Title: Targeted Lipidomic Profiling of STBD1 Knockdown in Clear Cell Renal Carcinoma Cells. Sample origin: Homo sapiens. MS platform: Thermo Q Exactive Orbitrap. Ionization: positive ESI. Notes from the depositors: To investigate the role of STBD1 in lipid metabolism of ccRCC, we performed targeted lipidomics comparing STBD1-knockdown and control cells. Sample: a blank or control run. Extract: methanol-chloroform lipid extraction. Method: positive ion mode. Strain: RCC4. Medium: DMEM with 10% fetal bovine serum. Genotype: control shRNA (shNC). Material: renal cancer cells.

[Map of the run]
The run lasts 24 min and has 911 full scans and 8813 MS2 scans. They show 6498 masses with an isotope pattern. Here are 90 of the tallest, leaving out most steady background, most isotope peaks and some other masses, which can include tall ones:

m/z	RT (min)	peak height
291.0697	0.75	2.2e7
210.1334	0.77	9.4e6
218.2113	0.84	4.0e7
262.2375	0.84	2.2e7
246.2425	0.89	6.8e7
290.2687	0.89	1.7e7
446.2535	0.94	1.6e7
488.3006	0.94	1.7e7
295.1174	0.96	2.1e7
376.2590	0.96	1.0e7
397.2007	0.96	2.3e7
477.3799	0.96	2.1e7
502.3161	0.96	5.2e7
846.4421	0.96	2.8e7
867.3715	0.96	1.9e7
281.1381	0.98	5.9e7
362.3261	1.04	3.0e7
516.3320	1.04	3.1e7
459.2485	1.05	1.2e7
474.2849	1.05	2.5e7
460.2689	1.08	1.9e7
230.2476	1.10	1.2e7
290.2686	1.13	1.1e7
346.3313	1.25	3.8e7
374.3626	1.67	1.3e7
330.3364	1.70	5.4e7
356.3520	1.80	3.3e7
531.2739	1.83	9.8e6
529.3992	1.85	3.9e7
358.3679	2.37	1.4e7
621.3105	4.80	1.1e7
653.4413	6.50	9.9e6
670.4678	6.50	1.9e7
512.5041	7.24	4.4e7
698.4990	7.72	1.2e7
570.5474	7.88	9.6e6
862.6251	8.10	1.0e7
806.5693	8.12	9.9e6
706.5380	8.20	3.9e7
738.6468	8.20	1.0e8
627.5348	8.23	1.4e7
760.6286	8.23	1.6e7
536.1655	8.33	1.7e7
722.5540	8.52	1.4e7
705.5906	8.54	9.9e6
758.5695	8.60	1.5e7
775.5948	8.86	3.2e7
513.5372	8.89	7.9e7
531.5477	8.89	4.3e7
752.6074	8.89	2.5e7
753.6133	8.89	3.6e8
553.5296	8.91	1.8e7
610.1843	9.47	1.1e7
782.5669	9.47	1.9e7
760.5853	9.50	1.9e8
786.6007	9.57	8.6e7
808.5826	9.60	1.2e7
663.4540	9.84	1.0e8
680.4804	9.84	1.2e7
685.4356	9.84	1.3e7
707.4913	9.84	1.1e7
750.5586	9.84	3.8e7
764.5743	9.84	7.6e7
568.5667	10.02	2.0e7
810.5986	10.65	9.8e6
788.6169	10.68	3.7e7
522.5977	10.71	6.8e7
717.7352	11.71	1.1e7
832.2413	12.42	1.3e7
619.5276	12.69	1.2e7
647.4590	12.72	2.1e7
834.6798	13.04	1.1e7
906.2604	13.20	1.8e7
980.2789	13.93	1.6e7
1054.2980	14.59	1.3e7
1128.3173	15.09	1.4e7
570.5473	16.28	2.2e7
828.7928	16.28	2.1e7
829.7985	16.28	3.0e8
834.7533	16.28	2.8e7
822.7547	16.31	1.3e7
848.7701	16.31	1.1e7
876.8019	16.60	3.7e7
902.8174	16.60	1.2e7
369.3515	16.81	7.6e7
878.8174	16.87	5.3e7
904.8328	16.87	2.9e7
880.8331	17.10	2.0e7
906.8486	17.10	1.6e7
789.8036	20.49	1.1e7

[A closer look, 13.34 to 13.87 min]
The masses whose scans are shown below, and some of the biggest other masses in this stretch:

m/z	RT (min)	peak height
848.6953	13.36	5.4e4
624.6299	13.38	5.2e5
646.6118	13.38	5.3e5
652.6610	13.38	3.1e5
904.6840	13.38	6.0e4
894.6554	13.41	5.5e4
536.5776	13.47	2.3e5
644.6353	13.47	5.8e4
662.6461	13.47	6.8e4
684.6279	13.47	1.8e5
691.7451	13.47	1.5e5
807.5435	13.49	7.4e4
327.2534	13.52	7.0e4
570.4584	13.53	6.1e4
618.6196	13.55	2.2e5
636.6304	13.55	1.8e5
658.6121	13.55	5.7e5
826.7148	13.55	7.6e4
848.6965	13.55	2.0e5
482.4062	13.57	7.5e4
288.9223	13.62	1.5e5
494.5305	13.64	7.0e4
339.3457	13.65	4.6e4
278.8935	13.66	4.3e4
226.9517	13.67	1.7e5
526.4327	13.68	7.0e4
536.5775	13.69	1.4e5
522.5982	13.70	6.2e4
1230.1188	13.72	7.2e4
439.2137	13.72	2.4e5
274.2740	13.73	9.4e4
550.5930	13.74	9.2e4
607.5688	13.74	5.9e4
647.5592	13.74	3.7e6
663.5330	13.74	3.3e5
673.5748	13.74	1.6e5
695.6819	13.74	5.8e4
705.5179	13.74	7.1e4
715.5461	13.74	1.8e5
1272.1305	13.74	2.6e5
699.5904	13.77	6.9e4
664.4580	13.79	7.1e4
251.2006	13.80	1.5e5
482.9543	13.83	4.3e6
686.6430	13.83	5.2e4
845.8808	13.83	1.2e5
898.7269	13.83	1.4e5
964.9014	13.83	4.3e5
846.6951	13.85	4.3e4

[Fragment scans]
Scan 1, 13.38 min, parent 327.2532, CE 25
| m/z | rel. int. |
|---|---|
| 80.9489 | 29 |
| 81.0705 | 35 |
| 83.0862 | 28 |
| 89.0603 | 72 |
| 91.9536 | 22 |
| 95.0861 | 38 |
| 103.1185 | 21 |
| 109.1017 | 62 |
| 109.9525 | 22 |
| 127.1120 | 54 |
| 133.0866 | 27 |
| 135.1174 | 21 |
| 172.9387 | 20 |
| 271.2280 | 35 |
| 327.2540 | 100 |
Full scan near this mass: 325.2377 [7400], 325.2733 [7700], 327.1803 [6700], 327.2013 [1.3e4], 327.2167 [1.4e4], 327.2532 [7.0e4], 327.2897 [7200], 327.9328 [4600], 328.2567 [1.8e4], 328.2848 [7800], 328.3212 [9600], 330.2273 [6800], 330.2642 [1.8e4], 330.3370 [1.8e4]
The ion is C19H35O4+.
Assigned peaks:
  m/z 327.2540 precursor
  m/z 271.2280 C16H31O3+ (C3H4O lost)
  m/z 135.1174 C10H15+ (C9H20O4 lost)
  m/z 127.1120 C8H15O+
  m/z 109.1017 C8H13+
  m/z 95.0861 C7H11+
  m/z 83.0862 C6H11+
  m/z 81.0705 C6H9+

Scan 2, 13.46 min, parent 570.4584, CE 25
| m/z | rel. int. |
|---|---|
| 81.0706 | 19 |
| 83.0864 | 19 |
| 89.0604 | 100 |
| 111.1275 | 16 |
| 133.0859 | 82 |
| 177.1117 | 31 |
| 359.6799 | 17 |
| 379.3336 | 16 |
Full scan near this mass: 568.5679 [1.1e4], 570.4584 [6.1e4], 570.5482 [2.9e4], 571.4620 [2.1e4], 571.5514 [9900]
C29H64NO9+; most likely C29H60O9 as [M+NH4]+. No structure assigned. Likely class: Organooxygen compounds.
Assigned peaks:
  m/z 133.0859 C6H13O3+
  m/z 89.0604 C4H9O2+
  m/z 83.0864 C6H11+
  m/z 81.0706 C6H9+
Chance of each structure for C29H60O9 [M+NH4]+:
  CCCCCCCCCCCC(C)OCCOCCOCCOCCOCCOCCOCCOCCO: 0.26
  CCCCCCCCCCCCCOCCOCCOCCOCCOCCOCCOCCOCCO: 0.14
  CCCCCCCCCCC(CC)OCCOCCOCCOCCOCCOCCOCCOCCO (in silico): 0.04
  CCCCCCC(CCCCCC)OCCOCCOCCOCCOCCOCCOCCOCCO (in silico): 0.03
  not listed: 0.53

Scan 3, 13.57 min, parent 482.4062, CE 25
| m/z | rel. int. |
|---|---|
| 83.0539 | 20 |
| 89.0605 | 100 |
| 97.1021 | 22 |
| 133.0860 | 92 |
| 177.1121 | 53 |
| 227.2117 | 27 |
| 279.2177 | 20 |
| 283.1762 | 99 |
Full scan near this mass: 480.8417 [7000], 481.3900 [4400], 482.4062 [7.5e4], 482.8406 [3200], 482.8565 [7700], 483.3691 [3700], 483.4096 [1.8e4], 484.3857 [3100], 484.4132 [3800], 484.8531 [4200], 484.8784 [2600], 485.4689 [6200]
C25H56NO7+; most likely C25H52O7 as [M+NH4]+. No structure assigned.
Assigned peaks:
  m/z 283.1762 C12H27O7+ (C13H29N lost)
  m/z 279.2177 C14H31O5+
  m/z 97.1021 C7H13+
Chance of each structure for C25H52O7 [M+NH4]+:
  CCCCCCCCCCCCCOCCOCCOCCOCCOCCOCCO: 0.28
  CCCCCCCCCCCC(C)OCCOCCOCCOCCOCCOCCO (in silico): 0.06
  not listed: 0.66

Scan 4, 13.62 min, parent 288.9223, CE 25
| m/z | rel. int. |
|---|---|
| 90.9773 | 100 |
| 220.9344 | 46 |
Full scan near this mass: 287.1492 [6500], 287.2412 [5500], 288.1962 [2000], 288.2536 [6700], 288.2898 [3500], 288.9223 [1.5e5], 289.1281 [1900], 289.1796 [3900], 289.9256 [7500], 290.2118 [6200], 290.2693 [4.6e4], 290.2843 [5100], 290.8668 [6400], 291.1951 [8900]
Reads as inorganic or metal-containing ion.

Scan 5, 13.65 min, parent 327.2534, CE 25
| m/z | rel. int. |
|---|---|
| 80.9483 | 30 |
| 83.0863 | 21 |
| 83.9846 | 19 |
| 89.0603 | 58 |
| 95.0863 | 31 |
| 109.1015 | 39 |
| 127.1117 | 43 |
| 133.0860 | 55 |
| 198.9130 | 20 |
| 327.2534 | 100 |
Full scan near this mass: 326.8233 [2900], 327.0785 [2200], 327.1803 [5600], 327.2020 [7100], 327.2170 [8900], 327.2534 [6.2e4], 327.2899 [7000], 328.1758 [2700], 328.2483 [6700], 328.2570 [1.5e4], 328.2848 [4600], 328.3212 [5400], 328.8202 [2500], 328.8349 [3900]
The ion is C19H35O4+.
Assigned peaks:
  m/z 327.2534 precursor
  m/z 127.1117 C8H15O+
  m/z 109.1015 C8H13+
  m/z 95.0863 C7H11+
  m/z 83.9846 C3O3+•
  m/z 83.0863 C6H11+

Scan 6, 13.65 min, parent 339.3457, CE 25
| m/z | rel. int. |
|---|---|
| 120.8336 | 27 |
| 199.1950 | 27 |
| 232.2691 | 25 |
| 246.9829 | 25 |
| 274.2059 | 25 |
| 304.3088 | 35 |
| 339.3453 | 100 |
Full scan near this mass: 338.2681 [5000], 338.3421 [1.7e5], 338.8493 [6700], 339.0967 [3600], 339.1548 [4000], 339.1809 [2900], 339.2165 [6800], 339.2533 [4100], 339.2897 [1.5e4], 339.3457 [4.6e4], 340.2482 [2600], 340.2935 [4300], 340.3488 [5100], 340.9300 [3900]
Ion formula probably C22H44NO+. The selected precursor is its M+1 isotope peak.

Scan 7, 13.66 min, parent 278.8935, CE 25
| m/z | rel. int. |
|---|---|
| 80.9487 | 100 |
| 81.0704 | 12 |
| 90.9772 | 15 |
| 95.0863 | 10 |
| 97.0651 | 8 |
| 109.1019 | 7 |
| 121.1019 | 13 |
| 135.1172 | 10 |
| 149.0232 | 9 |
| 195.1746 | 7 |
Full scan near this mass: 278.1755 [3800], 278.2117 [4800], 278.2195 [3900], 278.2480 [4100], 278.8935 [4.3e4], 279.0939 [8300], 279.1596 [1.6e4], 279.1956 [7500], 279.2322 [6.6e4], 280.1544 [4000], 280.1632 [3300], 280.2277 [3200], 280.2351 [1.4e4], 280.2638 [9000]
Unassigned. The spectrum may be mixed.

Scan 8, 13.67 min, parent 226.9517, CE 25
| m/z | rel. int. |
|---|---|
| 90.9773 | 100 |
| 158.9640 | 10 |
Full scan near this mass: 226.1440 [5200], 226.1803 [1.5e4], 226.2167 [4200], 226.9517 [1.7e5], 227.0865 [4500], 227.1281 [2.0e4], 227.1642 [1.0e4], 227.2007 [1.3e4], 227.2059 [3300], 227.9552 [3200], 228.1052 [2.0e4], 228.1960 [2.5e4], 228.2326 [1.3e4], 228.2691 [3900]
Reads as salt cluster ion.

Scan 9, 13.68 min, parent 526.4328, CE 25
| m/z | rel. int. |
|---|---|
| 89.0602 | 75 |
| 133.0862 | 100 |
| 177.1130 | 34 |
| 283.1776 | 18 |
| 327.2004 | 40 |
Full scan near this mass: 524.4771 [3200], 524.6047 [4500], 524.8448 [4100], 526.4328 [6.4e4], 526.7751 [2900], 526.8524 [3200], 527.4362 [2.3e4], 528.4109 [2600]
C27H60NO8+; most likely C27H56O8 as [M+NH4]+. No structure assigned. Likely class: Organooxygen compounds.
Assigned peaks:
  m/z 283.1776 C12H27O7+
Chance of each structure for C27H56O8 [M+NH4]+:
  CCCCCCCCCCCCCOCCOCCOCCOCCOCCOCCOCCO: 0.19
  CCCCCCCCCCCC(C)OCCOCCOCCOCCOCCOCCOCCO (in silico): 0.10
  not listed: 0.71

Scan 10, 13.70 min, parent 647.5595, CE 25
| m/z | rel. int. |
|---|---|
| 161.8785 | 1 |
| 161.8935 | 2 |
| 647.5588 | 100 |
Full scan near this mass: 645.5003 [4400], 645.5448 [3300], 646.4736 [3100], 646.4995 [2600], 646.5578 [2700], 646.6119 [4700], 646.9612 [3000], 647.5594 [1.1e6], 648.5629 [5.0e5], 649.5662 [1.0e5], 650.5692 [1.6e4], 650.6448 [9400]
The ion is C39H76NaO5+. This scan alone may not settle the call.

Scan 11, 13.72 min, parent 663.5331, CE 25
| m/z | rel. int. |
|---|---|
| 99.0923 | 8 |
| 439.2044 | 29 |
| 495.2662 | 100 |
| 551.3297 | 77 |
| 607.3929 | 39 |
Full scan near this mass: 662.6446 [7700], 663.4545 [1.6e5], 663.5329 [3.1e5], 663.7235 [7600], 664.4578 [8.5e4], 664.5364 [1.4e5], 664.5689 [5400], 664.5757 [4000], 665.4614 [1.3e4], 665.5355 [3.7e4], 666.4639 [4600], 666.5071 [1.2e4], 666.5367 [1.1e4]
Comes out with scan 10, and together they fit one molecule, C39H76O5, as [M+Na]+ there and [M+K]+ here. So this ion is probably C39H76KO5+.

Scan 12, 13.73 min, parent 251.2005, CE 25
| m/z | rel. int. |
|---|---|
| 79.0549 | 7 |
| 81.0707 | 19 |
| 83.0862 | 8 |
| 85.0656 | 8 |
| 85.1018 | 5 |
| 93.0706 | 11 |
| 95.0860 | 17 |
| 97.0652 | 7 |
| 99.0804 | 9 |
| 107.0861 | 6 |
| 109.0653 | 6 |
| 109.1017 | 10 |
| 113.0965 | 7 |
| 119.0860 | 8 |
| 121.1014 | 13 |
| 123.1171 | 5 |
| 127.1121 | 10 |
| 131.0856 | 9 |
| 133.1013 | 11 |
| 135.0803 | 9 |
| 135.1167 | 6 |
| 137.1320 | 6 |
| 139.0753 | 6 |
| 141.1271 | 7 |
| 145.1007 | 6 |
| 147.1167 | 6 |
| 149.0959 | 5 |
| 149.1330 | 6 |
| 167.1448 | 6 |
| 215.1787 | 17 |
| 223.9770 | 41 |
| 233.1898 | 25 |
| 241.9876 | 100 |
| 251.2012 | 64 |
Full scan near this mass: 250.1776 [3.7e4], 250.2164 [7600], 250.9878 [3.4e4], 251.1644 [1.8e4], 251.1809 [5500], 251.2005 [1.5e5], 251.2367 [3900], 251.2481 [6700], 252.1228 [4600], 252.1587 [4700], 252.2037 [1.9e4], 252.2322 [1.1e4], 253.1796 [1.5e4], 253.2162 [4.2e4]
The ion is C16H27O2+.

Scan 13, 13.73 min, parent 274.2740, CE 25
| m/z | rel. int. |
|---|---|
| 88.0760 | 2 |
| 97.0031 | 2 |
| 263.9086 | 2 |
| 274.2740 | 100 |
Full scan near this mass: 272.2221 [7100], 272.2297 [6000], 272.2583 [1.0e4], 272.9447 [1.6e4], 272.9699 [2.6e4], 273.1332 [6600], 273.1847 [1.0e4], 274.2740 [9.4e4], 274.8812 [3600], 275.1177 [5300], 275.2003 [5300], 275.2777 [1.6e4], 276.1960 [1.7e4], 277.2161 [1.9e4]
The ion is C16H36NO2+.

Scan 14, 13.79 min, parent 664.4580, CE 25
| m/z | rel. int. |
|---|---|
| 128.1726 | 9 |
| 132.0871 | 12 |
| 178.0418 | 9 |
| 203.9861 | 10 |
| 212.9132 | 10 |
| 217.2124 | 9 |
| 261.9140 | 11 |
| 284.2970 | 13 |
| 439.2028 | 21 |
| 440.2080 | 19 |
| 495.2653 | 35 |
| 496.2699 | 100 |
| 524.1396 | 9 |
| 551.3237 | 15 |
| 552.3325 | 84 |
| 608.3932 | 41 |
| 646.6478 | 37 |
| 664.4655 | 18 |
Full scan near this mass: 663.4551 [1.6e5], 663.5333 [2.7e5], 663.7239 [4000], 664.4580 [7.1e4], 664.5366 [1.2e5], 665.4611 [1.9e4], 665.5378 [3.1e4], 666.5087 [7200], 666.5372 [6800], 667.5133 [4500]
The ion is C42H64O4P+. The selected precursor is its M+1 isotope peak. The spectrum may be mixed.

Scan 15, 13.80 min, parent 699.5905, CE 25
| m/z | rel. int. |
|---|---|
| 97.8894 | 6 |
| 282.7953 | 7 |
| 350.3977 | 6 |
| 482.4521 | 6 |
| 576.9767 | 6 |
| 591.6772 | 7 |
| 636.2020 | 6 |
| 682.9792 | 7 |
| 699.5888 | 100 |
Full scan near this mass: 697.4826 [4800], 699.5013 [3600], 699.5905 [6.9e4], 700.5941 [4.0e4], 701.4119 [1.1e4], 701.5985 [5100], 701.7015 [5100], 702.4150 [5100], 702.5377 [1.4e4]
Reads as inorganic or metal-containing ion.

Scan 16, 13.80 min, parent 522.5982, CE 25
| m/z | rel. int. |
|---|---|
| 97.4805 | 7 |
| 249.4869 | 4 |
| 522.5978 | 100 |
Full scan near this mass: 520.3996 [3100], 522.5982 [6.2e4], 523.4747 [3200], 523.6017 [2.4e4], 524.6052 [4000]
Ion formula probably C36H76N+. This scan alone may not settle the call.

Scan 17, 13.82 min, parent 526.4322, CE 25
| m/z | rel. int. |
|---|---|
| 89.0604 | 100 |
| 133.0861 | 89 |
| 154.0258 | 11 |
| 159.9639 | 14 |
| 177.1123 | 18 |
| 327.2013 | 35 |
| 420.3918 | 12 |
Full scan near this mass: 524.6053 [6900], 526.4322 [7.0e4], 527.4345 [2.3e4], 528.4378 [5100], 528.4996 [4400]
C27H60NO8+; most likely C27H56O8 as [M+NH4]+. No structure assigned.
Chance of each structure for C27H56O8 [M+NH4]+:
  CCCCCCCCCCCCCOCCOCCOCCOCCOCCOCCOCCO: 0.19
  CCCCCCCCCCCC(C)OCCOCCOCCOCCOCCOCCOCCO (in silico): 0.10
  not listed: 0.71

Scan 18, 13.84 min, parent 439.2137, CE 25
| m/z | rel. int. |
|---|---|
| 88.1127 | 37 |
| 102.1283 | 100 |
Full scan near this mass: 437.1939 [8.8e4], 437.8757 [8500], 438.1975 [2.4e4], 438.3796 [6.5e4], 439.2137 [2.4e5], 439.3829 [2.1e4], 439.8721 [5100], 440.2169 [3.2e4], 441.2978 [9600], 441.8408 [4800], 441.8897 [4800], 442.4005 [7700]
By mass alone: 102.1283 C6H16N+, 88.1127 C5H14N+.

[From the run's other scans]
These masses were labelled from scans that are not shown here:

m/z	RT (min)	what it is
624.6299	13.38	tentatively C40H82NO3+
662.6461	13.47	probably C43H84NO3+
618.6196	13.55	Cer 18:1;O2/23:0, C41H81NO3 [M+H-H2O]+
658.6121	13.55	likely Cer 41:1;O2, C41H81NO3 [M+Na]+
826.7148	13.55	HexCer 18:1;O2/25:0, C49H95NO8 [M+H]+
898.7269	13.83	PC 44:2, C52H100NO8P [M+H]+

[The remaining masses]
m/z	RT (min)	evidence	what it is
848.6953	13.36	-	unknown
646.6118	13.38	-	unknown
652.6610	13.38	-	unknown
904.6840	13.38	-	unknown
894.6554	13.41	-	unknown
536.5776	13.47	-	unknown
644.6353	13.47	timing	probably [M+H-H2O]+ of the molecule that gives 662.6461 (C43H83NO3)
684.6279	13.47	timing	probably [M+Na]+ of the molecule that gives 662.6461 (C43H83NO3)
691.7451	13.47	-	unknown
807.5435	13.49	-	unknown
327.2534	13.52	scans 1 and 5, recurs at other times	C19H35O4+ (perhaps background, or a peak's tail)
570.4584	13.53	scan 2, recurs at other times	probably C29H60O9 [M+NH4]+ (perhaps background, or a peak's tail)
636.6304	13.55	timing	probably [M+H]+ of the molecule that gives 658.6121 (likely Cer 41:1;O2)
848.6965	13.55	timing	probably [M+Na]+ of the molecule that gives 826.7148 (HexCer 18:1;O2/25:0)
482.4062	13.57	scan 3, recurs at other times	probably C25H52O7 [M+NH4]+ (perhaps background, or a peak's tail)
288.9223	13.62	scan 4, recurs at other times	probably an inorganic or metal-containing ion (perhaps background, or a peak's tail)
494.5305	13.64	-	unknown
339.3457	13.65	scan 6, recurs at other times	perhaps an isotope peak of C22H44NO+ (perhaps background, or a peak's tail)
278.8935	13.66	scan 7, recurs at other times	unknown (perhaps background, or a peak's tail)
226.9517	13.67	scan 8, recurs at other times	probably a salt cluster ion (perhaps background, or a peak's tail)
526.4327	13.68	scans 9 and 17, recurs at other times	probably C27H56O8 [M+NH4]+ (perhaps background, or a peak's tail)
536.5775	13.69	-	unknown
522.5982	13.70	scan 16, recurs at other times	tentatively C36H76N+ (perhaps background, or a peak's tail)
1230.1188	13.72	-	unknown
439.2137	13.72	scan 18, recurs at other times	unknown (perhaps background, or a peak's tail)
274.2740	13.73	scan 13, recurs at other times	probably C16H36NO2+ (perhaps background, or a peak's tail)
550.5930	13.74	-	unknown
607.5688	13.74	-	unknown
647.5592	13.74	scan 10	probably C39H76NaO5+, which with 663.5330 and 1272.1305 fits [M+Na]+ of C39H76O5
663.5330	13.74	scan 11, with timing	probably [M+K]+ of the molecule that gives 647.5592 (C39H76O5)
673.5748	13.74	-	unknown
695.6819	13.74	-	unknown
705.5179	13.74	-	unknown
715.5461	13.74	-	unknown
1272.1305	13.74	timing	probably [2M+Na]+ of the molecule that gives 647.5592 (C39H76O5)
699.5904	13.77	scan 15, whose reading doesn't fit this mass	unknown
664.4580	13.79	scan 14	perhaps an isotope peak of C42H64O4P+
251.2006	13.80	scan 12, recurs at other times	probably C16H27O2+ (perhaps background, or a peak's tail)
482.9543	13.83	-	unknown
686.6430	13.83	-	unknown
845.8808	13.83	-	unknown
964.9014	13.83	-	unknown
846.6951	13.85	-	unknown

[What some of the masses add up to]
- At 13.47 min, 3 masses probably come from one molecule, C43H83NO3: 662.6461 [M+H]+, 684.6279 [M+Na]+ and 644.6353 [M+H-H2O]+.
- At 13.55 min, 2 masses probably come from one molecule, likely Cer 41:1;O2 (C41H81NO3): 658.6121 [M+Na]+ and 636.6304 [M+H]+.
- At 13.55 min, 2 masses probably come from one molecule, HexCer 18:1;O2/25:0 (C49H95NO8): 826.7148 [M+H]+ and 848.6965 [M+Na]+.
- At 13.74 min, 3 masses probably come from one molecule, C39H76O5: 647.5592 [M+Na]+, 663.5330 [M+K]+ and 1272.1305 [2M+Na]+.